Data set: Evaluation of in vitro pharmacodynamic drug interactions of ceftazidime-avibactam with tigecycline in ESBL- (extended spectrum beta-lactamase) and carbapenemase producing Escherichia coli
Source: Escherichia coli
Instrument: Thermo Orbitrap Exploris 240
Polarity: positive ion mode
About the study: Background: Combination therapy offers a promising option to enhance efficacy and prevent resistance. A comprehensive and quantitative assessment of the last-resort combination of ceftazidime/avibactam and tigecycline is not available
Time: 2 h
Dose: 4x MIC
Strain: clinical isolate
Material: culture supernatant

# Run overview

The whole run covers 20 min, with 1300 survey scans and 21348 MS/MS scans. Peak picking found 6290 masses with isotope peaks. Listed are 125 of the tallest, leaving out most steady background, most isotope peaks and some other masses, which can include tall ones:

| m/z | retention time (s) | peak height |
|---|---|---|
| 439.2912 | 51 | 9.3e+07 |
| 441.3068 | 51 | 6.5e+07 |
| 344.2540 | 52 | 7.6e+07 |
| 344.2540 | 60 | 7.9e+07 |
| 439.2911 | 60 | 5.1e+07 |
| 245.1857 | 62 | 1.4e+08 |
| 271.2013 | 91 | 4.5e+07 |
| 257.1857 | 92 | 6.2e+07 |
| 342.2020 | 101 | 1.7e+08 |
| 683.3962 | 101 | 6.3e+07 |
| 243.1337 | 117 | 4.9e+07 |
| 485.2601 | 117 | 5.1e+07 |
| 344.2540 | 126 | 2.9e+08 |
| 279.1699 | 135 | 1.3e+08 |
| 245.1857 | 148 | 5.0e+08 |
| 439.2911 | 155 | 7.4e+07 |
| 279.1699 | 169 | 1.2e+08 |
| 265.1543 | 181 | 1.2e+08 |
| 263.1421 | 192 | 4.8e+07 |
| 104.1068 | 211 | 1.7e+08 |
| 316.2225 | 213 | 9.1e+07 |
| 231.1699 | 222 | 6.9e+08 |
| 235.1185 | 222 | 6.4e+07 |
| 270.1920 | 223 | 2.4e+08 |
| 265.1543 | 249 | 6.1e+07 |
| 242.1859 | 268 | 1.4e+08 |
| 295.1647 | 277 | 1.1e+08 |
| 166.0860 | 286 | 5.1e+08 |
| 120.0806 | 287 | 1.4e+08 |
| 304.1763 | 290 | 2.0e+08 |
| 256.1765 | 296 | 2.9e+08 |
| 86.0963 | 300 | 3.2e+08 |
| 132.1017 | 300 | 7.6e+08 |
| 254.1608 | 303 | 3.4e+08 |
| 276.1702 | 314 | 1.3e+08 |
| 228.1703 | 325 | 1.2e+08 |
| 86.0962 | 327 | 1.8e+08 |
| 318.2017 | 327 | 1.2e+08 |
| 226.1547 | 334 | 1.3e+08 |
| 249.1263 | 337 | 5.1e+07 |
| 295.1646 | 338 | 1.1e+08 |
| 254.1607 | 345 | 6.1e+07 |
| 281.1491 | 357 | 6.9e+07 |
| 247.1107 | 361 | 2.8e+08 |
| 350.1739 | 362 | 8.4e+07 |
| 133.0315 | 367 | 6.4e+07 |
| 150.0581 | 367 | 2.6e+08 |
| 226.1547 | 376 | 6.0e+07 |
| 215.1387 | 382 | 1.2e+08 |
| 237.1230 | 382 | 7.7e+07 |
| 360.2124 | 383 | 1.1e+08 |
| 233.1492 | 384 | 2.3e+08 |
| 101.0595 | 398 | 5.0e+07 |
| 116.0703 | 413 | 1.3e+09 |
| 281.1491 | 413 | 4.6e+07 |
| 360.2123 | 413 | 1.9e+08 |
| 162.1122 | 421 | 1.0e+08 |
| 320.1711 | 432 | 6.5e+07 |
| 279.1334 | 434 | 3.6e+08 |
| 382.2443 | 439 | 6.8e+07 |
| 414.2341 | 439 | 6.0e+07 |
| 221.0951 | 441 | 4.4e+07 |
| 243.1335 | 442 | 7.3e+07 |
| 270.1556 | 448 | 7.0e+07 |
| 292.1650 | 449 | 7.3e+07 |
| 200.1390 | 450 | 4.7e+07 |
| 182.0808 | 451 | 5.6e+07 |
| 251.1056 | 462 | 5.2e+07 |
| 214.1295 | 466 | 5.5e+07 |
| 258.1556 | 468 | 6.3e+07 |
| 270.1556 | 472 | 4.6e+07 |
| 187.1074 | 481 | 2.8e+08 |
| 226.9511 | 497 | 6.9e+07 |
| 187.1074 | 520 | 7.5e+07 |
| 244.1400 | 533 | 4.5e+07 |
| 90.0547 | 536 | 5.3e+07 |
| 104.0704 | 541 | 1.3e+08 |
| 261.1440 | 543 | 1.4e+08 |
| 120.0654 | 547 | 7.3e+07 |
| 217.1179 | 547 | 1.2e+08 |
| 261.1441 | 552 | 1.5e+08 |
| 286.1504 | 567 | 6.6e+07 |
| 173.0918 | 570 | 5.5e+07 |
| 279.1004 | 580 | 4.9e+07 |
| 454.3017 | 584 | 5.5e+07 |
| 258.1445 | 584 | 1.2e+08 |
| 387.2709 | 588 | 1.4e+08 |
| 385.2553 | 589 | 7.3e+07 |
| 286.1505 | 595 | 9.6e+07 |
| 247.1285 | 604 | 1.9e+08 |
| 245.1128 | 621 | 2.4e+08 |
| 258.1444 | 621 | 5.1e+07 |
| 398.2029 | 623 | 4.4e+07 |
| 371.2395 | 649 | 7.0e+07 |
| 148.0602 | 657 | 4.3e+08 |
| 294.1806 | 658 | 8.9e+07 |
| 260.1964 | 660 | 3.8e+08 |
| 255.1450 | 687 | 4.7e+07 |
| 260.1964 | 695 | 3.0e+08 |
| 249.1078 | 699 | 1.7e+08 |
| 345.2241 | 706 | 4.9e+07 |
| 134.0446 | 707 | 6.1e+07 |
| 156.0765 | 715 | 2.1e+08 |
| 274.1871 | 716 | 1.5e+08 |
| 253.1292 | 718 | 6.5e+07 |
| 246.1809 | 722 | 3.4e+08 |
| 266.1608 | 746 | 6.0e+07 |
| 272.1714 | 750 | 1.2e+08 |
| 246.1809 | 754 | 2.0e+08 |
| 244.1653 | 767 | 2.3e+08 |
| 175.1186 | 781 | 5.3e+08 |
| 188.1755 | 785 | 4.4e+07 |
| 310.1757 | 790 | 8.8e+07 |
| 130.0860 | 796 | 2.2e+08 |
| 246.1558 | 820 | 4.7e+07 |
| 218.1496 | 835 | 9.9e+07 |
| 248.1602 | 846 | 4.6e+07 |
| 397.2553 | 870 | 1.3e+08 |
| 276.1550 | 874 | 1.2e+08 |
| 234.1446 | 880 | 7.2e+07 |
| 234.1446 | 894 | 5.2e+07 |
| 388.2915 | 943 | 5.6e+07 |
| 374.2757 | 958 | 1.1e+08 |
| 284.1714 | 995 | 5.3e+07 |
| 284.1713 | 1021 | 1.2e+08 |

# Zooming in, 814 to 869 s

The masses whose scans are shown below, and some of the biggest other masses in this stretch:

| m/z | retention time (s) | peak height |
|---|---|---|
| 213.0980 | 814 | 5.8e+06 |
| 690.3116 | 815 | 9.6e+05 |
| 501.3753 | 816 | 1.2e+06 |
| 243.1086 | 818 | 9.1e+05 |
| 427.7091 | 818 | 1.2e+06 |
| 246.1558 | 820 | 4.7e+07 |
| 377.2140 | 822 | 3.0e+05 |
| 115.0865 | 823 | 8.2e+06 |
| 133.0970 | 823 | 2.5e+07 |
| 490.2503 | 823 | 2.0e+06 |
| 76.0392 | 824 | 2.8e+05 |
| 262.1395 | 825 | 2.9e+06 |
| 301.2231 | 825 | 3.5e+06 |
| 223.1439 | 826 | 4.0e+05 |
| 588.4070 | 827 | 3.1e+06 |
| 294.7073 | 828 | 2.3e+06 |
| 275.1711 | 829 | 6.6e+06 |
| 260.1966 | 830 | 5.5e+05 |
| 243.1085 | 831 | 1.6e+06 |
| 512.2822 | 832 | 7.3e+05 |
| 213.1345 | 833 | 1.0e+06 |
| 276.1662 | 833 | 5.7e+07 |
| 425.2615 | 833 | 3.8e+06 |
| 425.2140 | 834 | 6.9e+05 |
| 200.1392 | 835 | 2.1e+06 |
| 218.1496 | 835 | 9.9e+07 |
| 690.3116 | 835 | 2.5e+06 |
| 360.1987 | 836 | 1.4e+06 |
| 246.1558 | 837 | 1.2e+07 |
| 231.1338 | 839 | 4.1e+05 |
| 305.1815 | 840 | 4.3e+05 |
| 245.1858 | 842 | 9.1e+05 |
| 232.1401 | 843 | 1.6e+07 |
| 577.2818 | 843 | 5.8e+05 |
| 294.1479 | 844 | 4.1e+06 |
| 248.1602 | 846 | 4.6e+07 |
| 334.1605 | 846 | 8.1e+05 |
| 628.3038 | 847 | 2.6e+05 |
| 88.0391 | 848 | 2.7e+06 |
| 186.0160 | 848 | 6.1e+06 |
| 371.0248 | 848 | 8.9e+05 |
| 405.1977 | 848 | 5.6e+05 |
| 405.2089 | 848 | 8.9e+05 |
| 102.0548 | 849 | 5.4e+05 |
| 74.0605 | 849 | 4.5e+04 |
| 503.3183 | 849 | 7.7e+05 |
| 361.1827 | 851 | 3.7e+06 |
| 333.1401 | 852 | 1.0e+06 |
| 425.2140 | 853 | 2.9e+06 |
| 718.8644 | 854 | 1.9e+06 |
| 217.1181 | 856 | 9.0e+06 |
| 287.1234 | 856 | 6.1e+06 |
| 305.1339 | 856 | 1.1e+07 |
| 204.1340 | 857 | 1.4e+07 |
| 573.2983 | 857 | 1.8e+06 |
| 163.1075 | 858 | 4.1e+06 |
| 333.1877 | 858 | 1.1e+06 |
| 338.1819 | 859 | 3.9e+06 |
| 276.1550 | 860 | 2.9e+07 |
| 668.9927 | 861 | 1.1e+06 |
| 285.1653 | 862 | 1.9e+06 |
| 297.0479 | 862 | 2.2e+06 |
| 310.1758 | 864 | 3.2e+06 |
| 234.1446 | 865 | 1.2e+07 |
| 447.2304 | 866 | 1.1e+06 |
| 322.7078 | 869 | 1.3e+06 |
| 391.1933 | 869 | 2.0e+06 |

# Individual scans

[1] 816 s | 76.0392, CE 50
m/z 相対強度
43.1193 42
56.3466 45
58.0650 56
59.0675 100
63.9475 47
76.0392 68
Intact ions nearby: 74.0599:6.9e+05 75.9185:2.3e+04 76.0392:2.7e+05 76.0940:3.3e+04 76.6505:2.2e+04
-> Tentative composition C2H6NO2+. Much of the strong signal is not assigned to this ion.

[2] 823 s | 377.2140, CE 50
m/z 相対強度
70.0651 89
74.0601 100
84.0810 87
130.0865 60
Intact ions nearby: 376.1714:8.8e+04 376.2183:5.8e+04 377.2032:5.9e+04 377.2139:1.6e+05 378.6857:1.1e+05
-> C14H29N6O6+; most likely C14H28N6O6 as [M+H]+. No structure assigned. Confidence 0.82. Likely class: Polypeptides. A better scan would help confirm this.
Fragment ions: m/z 70.0651 C4H8N+; m/z 74.0601 C3H8NO+; m/z 84.0810 C5H10N+; m/z 130.0865 C6H12NO2+

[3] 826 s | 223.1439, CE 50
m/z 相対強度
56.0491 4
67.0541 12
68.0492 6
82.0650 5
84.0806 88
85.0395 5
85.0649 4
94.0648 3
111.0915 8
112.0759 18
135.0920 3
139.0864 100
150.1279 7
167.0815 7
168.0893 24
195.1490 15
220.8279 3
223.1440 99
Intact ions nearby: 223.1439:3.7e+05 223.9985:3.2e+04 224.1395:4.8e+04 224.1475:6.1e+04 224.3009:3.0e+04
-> Ion formula C12H19N2O2+; adduct and structure open. Confidence 0.97.
Fragment ions: m/z 67.0541 C5H7+ (loss of C7H12N2O2); m/z 68.0492 C4H6N+ (loss of C8H13NO2); m/z 82.0650 C5H8N+ (loss of C7H11NO2); m/z 84.0806 C5H10N+ (loss of C7H9NO2); m/z 85.0395 C3H5N2O+ (loss of C9H14O); m/z 111.0915 C6H11N2+ (loss of C6H8O2); m/z 112.0759 C6H10NO+ (loss of C6H9NO); m/z 139.0864 C7H11N2O+ (loss of C5H8O); m/z 150.1279 C10H16N+ (loss of C2H3NO2); m/z 167.0815 C8H11N2O2+ (loss of C4H8); m/z 168.0893 C8H12N2O2+•; m/z 195.1490 C11H19N2O+ (loss of CO); m/z 223.1440 precursor

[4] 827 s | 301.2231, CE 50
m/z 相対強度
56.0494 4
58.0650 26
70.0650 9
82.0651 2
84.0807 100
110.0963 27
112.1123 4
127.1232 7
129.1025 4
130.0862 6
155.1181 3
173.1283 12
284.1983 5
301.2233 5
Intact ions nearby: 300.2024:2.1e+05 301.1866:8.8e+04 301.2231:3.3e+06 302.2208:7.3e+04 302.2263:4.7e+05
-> C14H29N4O3+; most likely C14H28N4O3 as [M+H]+. No structure assigned. Confidence 0.85. Likely class: Carboxylic acids and derivatives.
Fragment ions: m/z 58.0650 C3H8N+; m/z 70.0650 C4H8N+; m/z 84.0807 C5H10N+; m/z 110.0963 C7H12N+ (loss of C7H17N3O3); m/z 127.1232 C7H15N2+ (loss of C7H14N2O3); m/z 130.0862 C6H12NO2+ (loss of C8H17N3O); m/z 173.1283 C8H17N2O2+ (loss of C6H12N2O); m/z 301.2233 precursor

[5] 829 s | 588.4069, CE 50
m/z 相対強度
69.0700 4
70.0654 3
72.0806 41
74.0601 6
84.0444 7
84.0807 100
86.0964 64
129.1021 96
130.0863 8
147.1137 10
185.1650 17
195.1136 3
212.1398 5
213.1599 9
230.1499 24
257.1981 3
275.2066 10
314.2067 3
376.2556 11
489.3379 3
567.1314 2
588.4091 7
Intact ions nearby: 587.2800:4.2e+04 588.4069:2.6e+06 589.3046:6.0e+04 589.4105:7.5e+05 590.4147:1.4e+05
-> C27H54N7O7+; most likely C27H53N7O7 as [M+H]+. No structure assigned. Confidence 1.00. Likely class: Polypeptides.
Chance of each structure for C27H53N7O7 [M+H]+: CCC(C)C(NC(=O)C(N)C(C)C)C(=O)NC(C(=O)NC(CCCCN)C(=O)NC(CCCCN)C(=O)O)C(C)O (in silico) 0.15; other 0.85
Fragment ions: m/z 72.0806 C4H10N+; m/z 74.0601 C3H8NO+; m/z 84.0444 C4H6NO+; m/z 84.0807 C5H10N+; m/z 86.0964 C5H12N+; m/z 129.1021 C6H13N2O+; m/z 130.0863 C6H12NO2+; m/z 185.1650 C10H21N2O+; m/z 212.1398 C10H18N3O2+; m/z 213.1599 C11H21N2O2+; m/z 230.1499 C10H20N3O3+; m/z 275.2066 C12H27N4O3+; m/z 376.2556 C16H34N5O5+; m/z 588.4091 precursor

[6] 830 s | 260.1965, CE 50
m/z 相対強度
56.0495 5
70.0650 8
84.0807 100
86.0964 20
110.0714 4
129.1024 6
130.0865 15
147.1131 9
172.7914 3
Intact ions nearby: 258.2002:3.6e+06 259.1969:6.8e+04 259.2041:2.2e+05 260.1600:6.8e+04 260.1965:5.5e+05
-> C12H26N3O3+; most likely C12H25N3O3 as [M+H]+. No structure assigned. Confidence 0.98. Likely class: Carboxylic acids and derivatives.
Fragment ions: m/z 56.0495 C3H6N+; m/z 70.0650 C4H8N+ (loss of C8H18N2O3); m/z 84.0807 C5H10N+ (loss of C7H16N2O3); m/z 86.0964 C5H12N+ (loss of C7H14N2O3); m/z 110.0714 C5H8N3+; m/z 129.1024 C6H13N2O+ (loss of C6H13NO2); m/z 130.0865 C6H12NO2+ (loss of C6H14N2O); m/z 147.1131 C6H15N2O2+ (loss of C6H11NO)

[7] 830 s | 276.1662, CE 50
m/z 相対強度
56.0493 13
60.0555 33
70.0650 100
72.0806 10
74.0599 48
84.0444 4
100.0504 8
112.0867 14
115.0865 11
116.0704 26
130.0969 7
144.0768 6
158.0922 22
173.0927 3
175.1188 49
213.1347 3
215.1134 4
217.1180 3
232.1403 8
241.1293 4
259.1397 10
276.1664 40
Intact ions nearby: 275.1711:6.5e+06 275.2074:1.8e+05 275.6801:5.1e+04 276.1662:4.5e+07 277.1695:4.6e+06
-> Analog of Valylarginine (CC(C)C(N)C(=O)NC(CCCN=C(N)N)C(=O)O); mass difference +1.9793, +O -CH2. So [M+H]+ of C10H21N5O4. The formula is firmer than the structure.
Fragment ions: m/z 70.0650 C4H8N+; m/z 72.0806 C4H10N+; m/z 74.0599 C3H8NO+; m/z 112.0867 C5H10N3+ (loss of C5H12N2O4); m/z 115.0865 C5H11N2O+ (loss of C5H11N3O3); m/z 116.0704 C5H10NO2+ (loss of C5H12N4O2); m/z 130.0969 C5H12N3O+ (loss of C5H10N2O3); m/z 144.0768 C5H10N3O2+ (loss of C5H12N2O2); m/z 158.0922 C6H12N3O2+ (loss of C4H10N2O2); m/z 175.1188 C6H15N4O2+ (loss of C4H7NO2); m/z 213.1347 C9H17N4O2+ (loss of CH5NO2); m/z 217.1180 C9H17N2O4+ (loss of CH5N3); m/z 241.1293 C10H17N4O3+ (loss of H2O + NH3); m/z 259.1397 C10H19N4O4+ (loss of NH3); m/z 276.1664 precursor

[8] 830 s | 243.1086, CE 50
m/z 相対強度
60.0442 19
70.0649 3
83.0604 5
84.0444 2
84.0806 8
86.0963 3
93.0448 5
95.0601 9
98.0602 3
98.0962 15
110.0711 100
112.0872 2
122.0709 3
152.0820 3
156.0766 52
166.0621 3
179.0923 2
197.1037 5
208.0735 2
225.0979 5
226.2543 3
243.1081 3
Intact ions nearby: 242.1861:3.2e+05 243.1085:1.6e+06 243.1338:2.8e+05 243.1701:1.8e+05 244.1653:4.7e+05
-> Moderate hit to Ser-His, NC(CO)C(=O)NC(Cc1cnc[nH]1)C(=O)O; C9H14N4O4 as [M+H]+. The formula is firmer than the structure. (Carboxylic acids and derivatives).
Fragment ions: m/z 60.0442 C2H6NO+ (loss of C7H9N3O3); m/z 83.0604 C4H7N2+ (loss of C5H8N2O4); m/z 93.0448 C5H5N2+ (loss of C4H10N2O4); m/z 95.0601 C5H7N2+ (loss of C4H8N2O4); m/z 110.0711 C5H8N3+ (loss of C4H7NO4); m/z 112.0872 C5H10N3+ (loss of C4H5NO4); m/z 122.0709 C6H8N3+ (loss of C3H7NO4); m/z 152.0820 C7H10N3O+ (loss of C2H5NO3); m/z 156.0766 C6H10N3O2+ (loss of C3H5NO2); m/z 179.0923 C8H11N4O+ (loss of CH2O2 + H2O); m/z 197.1037 C8H13N4O2+ (loss of CH2O2); m/z 225.0979 C9H13N4O3+ (loss of H2O); m/z 243.1081 precursor

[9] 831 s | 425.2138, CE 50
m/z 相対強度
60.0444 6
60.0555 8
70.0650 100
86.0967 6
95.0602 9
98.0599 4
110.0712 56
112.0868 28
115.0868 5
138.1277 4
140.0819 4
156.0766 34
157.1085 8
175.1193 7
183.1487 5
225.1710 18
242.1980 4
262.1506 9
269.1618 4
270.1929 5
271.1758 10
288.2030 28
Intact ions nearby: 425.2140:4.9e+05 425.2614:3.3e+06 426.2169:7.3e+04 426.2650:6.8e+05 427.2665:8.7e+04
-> C18H29N6O6+; most likely C18H28N6O6 as [M+H]+. No structure assigned. Confidence 0.93.
Fragment ions: m/z 60.0444 C2H6NO+; m/z 70.0650 C4H8N+; m/z 86.0967 C5H12N+; m/z 95.0602 C5H7N2+; m/z 110.0712 C5H8N3+; m/z 112.0868 C5H10N3+; m/z 115.0868 C5H11N2O+; m/z 156.0766 C6H10N3O2+; m/z 157.1085 C6H13N4O+; m/z 175.1193 C6H15N4O2+; m/z 183.1487 C10H19N2O+; m/z 225.1710 C11H21N4O+; m/z 262.1506 C9H20N5O4+ (loss of C9H9NO2); m/z 270.1929 C12H24N5O2+ (loss of C6H5NO4); m/z 271.1758 C12H23N4O3+ (loss of C6H6N2O3); m/z 288.2030 C12H26N5O3+ (loss of C6H3NO3)

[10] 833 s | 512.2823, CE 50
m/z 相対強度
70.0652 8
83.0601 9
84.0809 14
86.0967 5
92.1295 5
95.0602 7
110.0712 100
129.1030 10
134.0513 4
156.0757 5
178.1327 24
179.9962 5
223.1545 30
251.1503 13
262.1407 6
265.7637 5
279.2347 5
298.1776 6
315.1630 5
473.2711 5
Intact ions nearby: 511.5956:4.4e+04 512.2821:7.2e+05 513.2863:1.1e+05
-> C22H38N7O7+; most likely C22H37N7O7 as [M+H]+. No structure assigned. Confidence 0.96. Likely class: Polypeptides.
Chance of each structure for C22H37N7O7 [M+H]+: CCC(C)C(NC(=O)C(N)Cc1cnc[nH]1)C(=O)NC(CCCCN)C(=O)NC(CC(=O)O)C(=O)O (in silico) 0.06; CC(C)CC(NC(=O)C(N)Cc1cnc[nH]1)C(=O)NC(CCCCN)C(=O)NC(CC(=O)O)C(=O)O (in silico) 0.04; other 0.90
Fragment ions: m/z 70.0652 C4H8N+; m/z 83.0601 C4H7N2+; m/z 84.0809 C5H10N+; m/z 86.0967 C5H12N+; m/z 95.0602 C5H7N2+; m/z 110.0712 C5H8N3+; m/z 129.1030 C6H13N2O+; m/z 156.0757 C6H10N3O2+; m/z 178.1327 C10H16N3+; m/z 251.1503 C12H19N4O2+; m/z 262.1407 C11H16N7O+; m/z 473.2711 C20H37N6O7+ (loss of C2HN)

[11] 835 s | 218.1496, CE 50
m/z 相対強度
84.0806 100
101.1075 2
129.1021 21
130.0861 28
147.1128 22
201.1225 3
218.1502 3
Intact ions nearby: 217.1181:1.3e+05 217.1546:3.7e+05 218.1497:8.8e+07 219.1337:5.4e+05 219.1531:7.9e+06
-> Ion formula C9H20N3O3+; adduct and structure open. Confidence 1.00. Likely class: Carboxylic acids and derivatives.
Fragment ions: m/z 84.0806 C5H10N+ (loss of C4H10N2O3); m/z 129.1021 C6H13N2O+ (loss of C3H7NO2); m/z 130.0861 C6H12NO2+ (loss of C3H8N2O); m/z 147.1128 C6H15N2O2+ (loss of C3H5NO); m/z 218.1502 precursor

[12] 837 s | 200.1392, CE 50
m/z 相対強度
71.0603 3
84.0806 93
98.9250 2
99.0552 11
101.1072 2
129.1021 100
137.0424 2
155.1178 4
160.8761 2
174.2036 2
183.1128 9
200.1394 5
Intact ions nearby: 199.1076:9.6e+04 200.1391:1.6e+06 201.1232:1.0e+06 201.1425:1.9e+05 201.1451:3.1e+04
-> Ion formula C9H18N3O2+; adduct and structure open. Confidence 0.99.
Fragment ions: m/z 84.0806 C5H10N+ (loss of C4H8N2O2); m/z 99.0552 C4H7N2O+ (loss of C5H11NO); m/z 129.1021 C6H13N2O+ (loss of C3H5NO); m/z 155.1178 C8H15N2O+ (loss of CH3NO); m/z 183.1128 C9H15N2O2+ (loss of NH3); m/z 200.1394 precursor

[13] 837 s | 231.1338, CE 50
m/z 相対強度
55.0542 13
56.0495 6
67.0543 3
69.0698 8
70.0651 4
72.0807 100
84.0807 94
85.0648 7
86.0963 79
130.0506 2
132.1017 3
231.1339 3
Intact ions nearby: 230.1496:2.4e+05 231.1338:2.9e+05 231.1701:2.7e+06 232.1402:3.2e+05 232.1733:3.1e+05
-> Ion formula C10H19N2O4+; adduct and structure open. Confidence 0.99. Likely class: Carboxylic acids and derivatives.
Fragment ions: m/z 55.0542 C4H7+ (loss of C6H12N2O4); m/z 56.0495 C3H6N+ (loss of C7H13NO4); m/z 69.0698 C5H9+ (loss of C5H10N2O4); m/z 70.0651 C4H8N+ (loss of C6H11NO4); m/z 72.0807 C4H10N+ (loss of C6H9NO4); m/z 84.0807 C5H10N+ (loss of C5H9NO4); m/z 85.0648 C5H9O+ (loss of C5H10N2O3); m/z 86.0963 C5H12N+ (loss of C5H7NO4); m/z 231.1339 precursor

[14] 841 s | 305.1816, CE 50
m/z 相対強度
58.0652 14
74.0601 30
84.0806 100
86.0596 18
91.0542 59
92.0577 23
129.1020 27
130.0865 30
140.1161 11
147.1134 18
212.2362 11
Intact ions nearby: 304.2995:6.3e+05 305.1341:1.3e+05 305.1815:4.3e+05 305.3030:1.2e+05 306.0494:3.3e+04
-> C12H25N4O5+; most likely C12H24N4O5 as [M+H]+. No structure assigned. Confidence 0.99. Likely class: Polypeptides.
Chance of each structure for C12H24N4O5 [M+H]+: glycylthreonyllysine, CC(O)C(NC(=O)CN)C(=O)NC(CCCCN)C(=O)O 0.43; threonylglycyllysine, CC(O)C(N)C(=O)NCC(=O)NC(CCCCN)C(=O)O 0.06; other 0.51
Fragment ions: m/z 58.0652 C3H8N+; m/z 74.0601 C3H8NO+; m/z 84.0806 C5H10N+; m/z 86.0596 C4H8NO+; m/z 91.0542 C7H7+; m/z 129.1020 C6H13N2O+ (loss of C6H12N2O4); m/z 130.0865 C6H12NO2+ (loss of C6H13N3O3); m/z 147.1134 C6H15N2O2+ (loss of C6H10N2O3)

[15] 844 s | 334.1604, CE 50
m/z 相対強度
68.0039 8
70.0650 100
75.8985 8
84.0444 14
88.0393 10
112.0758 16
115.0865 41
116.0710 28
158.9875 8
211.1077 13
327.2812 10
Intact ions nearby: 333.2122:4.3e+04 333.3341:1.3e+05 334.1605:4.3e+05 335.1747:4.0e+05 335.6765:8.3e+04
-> C13H24N3O7+; most likely C13H23N3O7 as [M+H]+. No structure assigned. Confidence 0.96. Likely class: Carboxylic acids and derivatives.
Fragment ions: m/z 70.0650 C4H8N+; m/z 84.0444 C4H6NO+; m/z 88.0393 C3H6NO2+; m/z 112.0758 C6H10NO+; m/z 115.0865 C5H11N2O+; m/z 116.0710 C5H10NO2+; m/z 211.1077 C10H15N2O3+ (loss of C3H9NO4)

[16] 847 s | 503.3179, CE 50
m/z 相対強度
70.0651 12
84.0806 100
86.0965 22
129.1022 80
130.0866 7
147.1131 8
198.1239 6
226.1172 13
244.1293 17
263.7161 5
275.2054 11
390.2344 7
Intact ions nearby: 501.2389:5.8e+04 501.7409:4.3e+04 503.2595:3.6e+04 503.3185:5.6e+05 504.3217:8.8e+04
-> C22H43N6O7+; most likely C22H42N6O7 as [M+H]+. No structure assigned. Confidence 1.00. Likely class: Polypeptides.
Chance of each structure for C22H42N6O7 [M+H]+: CCC(C)C(N)C(=O)NC(CC(=O)O)C(=O)NC(CCCCN)C(=O)NC(CCCCN)C(=O)O (in silico) 0.09; CC(C)CC(N)C(=O)NC(CC(=O)O)C(=O)NC(CCCCN)C(=O)NC(CCCCN)C(=O)O (in silico) 0.03; other 0.88
Fragment ions: m/z 70.0651 C4H8N+; m/z 84.0806 C5H10N+; m/z 86.0965 C5H12N+; m/z 129.1022 C6H13N2O+; m/z 130.0866 C6H12NO2+; m/z 147.1131 C6H15N2O2+; m/z 198.1239 C9H16N3O2+; m/z 226.1172 C8H14N6O2+•; m/z 244.1293 C10H18N3O4+; m/z 390.2344 C16H32N5O6+ (loss of C6H11NO)

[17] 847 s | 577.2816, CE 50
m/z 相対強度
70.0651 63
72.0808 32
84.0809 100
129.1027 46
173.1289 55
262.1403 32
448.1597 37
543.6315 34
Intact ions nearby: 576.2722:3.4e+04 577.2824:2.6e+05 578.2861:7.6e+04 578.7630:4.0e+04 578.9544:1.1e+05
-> C23H41N6O11+; most likely C23H40N6O11 as [M+H]+. No structure assigned. Confidence 0.95. Likely class: Carboxylic acids and derivatives.
Chance of each structure for C23H40N6O11 [M+H]+: CC(C)C(NC(=O)C(N)C(C)O)C(=O)NC(CC(=O)O)C(=O)NC(CC(=O)O)C(=O)NC(CCCCN)C(=O)O (in silico) 0.16; other 0.84
Fragment ions: m/z 70.0651 C4H8N+; m/z 72.0808 C4H10N+; m/z 84.0809 C5H10N+; m/z 129.1027 C6H13N2O+; m/z 173.1289 C8H17N2O2+; m/z 262.1403 C10H20N3O5+; m/z 448.1597 C20H24N4O8+•

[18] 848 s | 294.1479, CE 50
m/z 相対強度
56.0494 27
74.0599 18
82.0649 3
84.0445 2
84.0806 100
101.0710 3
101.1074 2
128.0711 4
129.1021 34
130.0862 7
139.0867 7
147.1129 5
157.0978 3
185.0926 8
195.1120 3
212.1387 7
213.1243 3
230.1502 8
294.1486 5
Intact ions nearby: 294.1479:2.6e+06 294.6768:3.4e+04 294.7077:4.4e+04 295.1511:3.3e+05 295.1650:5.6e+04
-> C11H24N3O4S+; most likely C11H23N3O4S as [M+H]+. No structure assigned. Confidence 0.99. Likely class: Carboxylic acids and derivatives.
Chance of each structure for C11H23N3O4S [M+H]+: 2-(2,6-diaminohexanoylamino)-4-methylsulfinylbutanoic acid, CS(=O)CCC(NC(=O)C(N)CCCCN)C(=O)O 0.25; CS(=O)CCC(N)C(=O)NC(CCCCN)C(=O)O (in silico) 0.06; other 0.69
Fragment ions: m/z 56.0494 C3H6N+; m/z 74.0599 C3H8NO+; m/z 84.0806 C5H10N+; m/z 129.1021 C6H13N2O+ (loss of C5H11NO3S); m/z 130.0862 C6H12NO2+ (loss of C5H12N2O2S); m/z 139.0867 C7H11N2O+; m/z 147.1129 C6H15N2O2+ (loss of C5H9NO2S); m/z 185.0926 C8H13N2O3+; m/z 212.1387 C10H18N3O2+; m/z 230.1502 C10H20N3O3+ (loss of CH4OS); m/z 294.1486 precursor

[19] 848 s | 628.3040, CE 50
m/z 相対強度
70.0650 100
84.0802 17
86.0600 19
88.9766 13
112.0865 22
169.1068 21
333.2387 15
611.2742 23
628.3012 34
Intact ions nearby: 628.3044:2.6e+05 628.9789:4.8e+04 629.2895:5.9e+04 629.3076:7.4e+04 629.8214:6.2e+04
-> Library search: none. No formula scored well. By mass alone: 112.0865 C5H10N3+, 86.0600 C4H8NO+, 70.0650 C4H8N+. Possible markers: 70.0650 (proline immonium).

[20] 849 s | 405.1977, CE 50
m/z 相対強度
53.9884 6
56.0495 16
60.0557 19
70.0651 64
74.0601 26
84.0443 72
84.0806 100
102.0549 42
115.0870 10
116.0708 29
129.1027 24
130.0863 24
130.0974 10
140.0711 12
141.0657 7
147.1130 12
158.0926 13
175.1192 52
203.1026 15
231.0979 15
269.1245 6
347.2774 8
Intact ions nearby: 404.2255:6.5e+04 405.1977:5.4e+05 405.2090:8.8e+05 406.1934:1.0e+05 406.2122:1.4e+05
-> C16H29N4O8+; most likely C16H28N4O8 as [M+H]+. No structure assigned. Confidence 0.96. Likely class: Polypeptides.
Fragment ions: m/z 56.0495 C3H6N+; m/z 70.0651 C4H8N+; m/z 74.0601 C3H8NO+; m/z 84.0443 C4H6NO+; m/z 84.0806 C5H10N+; m/z 102.0549 C4H8NO2+; m/z 115.0870 C5H11N2O+; m/z 116.0708 C5H10NO2+; m/z 129.1027 C6H13N2O+; m/z 130.0863 C6H12NO2+; m/z 130.0974 C5H12N3O+; m/z 140.0711 C7H10NO2+; m/z 141.0657 C6H9N2O2+; m/z 147.1130 C6H15N2O2+; m/z 158.0926 C6H12N3O2+; m/z 175.1192 C6H15N4O2+; m/z 203.1026 C8H15N2O4+; m/z 231.0979 C9H15N2O5+ (loss of C7H14N2O3); m/z 269.1245 C11H17N4O4+ (loss of C5H12O4)

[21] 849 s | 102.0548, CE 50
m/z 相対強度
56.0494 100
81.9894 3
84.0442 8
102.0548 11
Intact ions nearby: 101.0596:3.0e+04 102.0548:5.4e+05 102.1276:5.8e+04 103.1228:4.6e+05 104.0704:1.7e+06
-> Ion formula C4H8NO2+; adduct and structure open. Possibly formed in the source. Confidence 1.00.
Fragment ions: m/z 56.0494 C3H6N+ (loss of CH2O2); m/z 84.0442 C4H6NO+ (loss of H2O); m/z 102.0548 precursor

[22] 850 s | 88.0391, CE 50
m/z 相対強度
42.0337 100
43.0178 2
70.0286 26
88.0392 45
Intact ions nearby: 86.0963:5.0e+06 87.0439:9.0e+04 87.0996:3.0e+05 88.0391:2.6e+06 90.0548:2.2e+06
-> Ion formula C3H6NO2+; adduct and structure open. Confidence 1.00. Likely class: Carboxylic acids and derivatives. Possibly formed in the source.
Fragment ions: m/z 42.0337 C2H4N+ (loss of CH2O2); m/z 70.0286 C3H4NO+ (loss of H2O); m/z 88.0392 precursor

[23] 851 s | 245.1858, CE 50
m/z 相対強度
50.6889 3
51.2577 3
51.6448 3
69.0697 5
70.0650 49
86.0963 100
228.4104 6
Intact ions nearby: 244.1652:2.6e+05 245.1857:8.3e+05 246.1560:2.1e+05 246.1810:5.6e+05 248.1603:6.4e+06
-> C12H25N2O3+; most likely C12H24N2O3 as [M+H]+. No structure assigned. Confidence 0.94. Likely class: Carboxylic acids and derivatives.
Fragment ions: m/z 69.0697 C5H9+ (loss of C7H16N2O3); m/z 70.0650 C4H8N+ (loss of C8H17NO3); m/z 86.0963 C5H12N+ (loss of C7H13NO3)

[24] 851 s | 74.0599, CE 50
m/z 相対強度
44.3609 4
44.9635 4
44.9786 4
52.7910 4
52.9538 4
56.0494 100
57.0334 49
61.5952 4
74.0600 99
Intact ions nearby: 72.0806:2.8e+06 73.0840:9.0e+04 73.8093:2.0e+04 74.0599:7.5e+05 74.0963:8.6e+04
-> Ion formula C3H8NO+; adduct and structure open. Possibly formed in the source. Confidence 1.00.
Fragment ions: m/z 56.0494 C3H6N+ (loss of H2O); m/z 57.0334 C3H5O+ (loss of NH3); m/z 74.0600 precursor

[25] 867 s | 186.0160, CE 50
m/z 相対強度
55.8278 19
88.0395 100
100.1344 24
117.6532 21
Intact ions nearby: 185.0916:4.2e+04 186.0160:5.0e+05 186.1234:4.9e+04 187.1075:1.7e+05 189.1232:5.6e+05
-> C3H9NO6P+; most likely C3H8NO6P as [M+H]+. No structure assigned. A better scan would help confirm this. Confidence 0.78.
Chance of each structure for C3H8NO6P [M+H]+: O-phosphoserine, NC(COP(=O)(O)O)C(=O)O 0.39; 2-(phosphonomethylamino)ethaneperoxoic acid, O=C(CNCP(=O)(O)O)OO 0.05; other 0.56
Fragment ions: m/z 88.0395 C3H6NO2+ (loss of H3PO4)

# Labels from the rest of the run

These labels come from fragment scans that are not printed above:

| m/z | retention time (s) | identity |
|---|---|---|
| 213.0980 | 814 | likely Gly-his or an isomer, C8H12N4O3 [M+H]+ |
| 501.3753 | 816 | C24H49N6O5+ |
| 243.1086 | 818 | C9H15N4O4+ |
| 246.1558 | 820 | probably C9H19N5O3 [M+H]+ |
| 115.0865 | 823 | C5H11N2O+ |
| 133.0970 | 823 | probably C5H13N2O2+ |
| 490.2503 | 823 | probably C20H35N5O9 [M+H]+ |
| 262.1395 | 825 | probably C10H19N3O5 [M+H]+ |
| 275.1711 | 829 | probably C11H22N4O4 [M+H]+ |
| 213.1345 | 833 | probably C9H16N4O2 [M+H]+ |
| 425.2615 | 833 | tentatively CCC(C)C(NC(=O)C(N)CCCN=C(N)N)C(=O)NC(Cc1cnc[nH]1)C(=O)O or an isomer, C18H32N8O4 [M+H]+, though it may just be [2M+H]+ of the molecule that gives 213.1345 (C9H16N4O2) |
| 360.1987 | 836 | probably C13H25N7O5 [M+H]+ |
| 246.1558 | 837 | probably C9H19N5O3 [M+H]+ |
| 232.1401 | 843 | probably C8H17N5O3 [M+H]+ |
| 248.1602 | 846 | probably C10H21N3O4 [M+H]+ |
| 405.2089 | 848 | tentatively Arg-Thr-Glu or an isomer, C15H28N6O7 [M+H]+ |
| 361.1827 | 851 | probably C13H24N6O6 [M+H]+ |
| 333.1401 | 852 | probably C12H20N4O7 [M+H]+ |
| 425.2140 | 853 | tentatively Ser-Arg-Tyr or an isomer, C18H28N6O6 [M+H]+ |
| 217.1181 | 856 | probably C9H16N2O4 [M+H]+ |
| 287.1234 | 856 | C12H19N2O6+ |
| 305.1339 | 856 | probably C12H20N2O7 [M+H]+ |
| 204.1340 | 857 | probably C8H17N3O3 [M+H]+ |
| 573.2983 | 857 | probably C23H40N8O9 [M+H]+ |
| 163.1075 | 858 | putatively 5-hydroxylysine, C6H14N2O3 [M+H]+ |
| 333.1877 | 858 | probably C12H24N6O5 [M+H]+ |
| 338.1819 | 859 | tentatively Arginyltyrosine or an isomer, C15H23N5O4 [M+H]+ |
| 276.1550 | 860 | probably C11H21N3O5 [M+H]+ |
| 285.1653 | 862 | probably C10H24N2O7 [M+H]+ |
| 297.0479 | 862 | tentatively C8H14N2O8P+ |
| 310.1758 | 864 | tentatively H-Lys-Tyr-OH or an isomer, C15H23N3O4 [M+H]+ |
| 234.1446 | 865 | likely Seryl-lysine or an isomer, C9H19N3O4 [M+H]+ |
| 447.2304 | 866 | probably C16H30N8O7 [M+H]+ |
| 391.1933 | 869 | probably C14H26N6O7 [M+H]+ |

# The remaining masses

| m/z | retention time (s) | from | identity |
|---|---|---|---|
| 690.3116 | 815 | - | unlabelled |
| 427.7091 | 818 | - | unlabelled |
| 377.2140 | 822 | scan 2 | probably C14H28N6O6 [M+H]+ |
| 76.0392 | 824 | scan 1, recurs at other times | tentatively C2H6NO2+ (the spectrum may be mixed) (perhaps background, or a peak's tail) |
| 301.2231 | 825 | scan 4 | probably C14H28N4O3 [M+H]+ |
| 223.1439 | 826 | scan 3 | C12H19N2O2+ |
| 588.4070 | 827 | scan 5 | probably C27H53N7O7 [M+H]+ |
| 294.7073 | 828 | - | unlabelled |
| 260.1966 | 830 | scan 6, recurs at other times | probably C12H25N3O3 [M+H]+ (perhaps background, or a peak's tail) |
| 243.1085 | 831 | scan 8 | tentatively Ser-His or an isomer, C9H14N4O4 [M+H]+ |
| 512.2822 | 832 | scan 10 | probably C22H37N7O7 [M+H]+ |
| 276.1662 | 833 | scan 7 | probably C10H21N5O4 [M+H]+ |
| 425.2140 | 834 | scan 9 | probably C18H28N6O6 [M+H]+ |
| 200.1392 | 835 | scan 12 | C9H18N3O2+ |
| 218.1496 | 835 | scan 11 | C9H20N3O3+ |
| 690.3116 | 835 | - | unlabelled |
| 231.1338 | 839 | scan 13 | C10H19N2O4+ |
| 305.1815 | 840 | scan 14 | probably C12H24N4O5 [M+H]+ |
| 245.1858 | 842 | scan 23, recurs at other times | probably C12H24N2O3 [M+H]+ (perhaps background, or a peak's tail) |
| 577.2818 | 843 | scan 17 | probably C23H40N6O11 [M+H]+ |
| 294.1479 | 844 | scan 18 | probably C11H23N3O4S [M+H]+ |
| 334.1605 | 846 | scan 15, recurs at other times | probably C13H23N3O7 [M+H]+ (perhaps background, or a peak's tail) |
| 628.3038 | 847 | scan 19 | unlabelled |
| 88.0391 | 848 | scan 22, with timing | C3H6NO2+, probably an in-source fragment of the molecule that gives 186.0160 (C3H8NO6P) |
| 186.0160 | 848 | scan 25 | probably C3H8NO6P [M+H]+ |
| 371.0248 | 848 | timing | probably [2M+H]+ of the molecule that gives 186.0160 (C3H8NO6P) |
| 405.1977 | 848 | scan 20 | probably C16H28N4O8 [M+H]+ |
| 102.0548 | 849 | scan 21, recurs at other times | C4H8NO2+ (perhaps background, or a peak's tail) |
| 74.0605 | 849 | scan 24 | C3H8NO+ |
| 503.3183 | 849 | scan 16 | probably C22H42N6O7 [M+H]+ |
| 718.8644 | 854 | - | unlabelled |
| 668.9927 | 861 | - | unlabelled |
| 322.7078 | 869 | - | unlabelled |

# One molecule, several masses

- At 848 s, 3 masses probably come from one molecule, C3H8NO6P: 186.0160 [M+H]+, 371.0248 [2M+H]+ and 88.0391 fragment.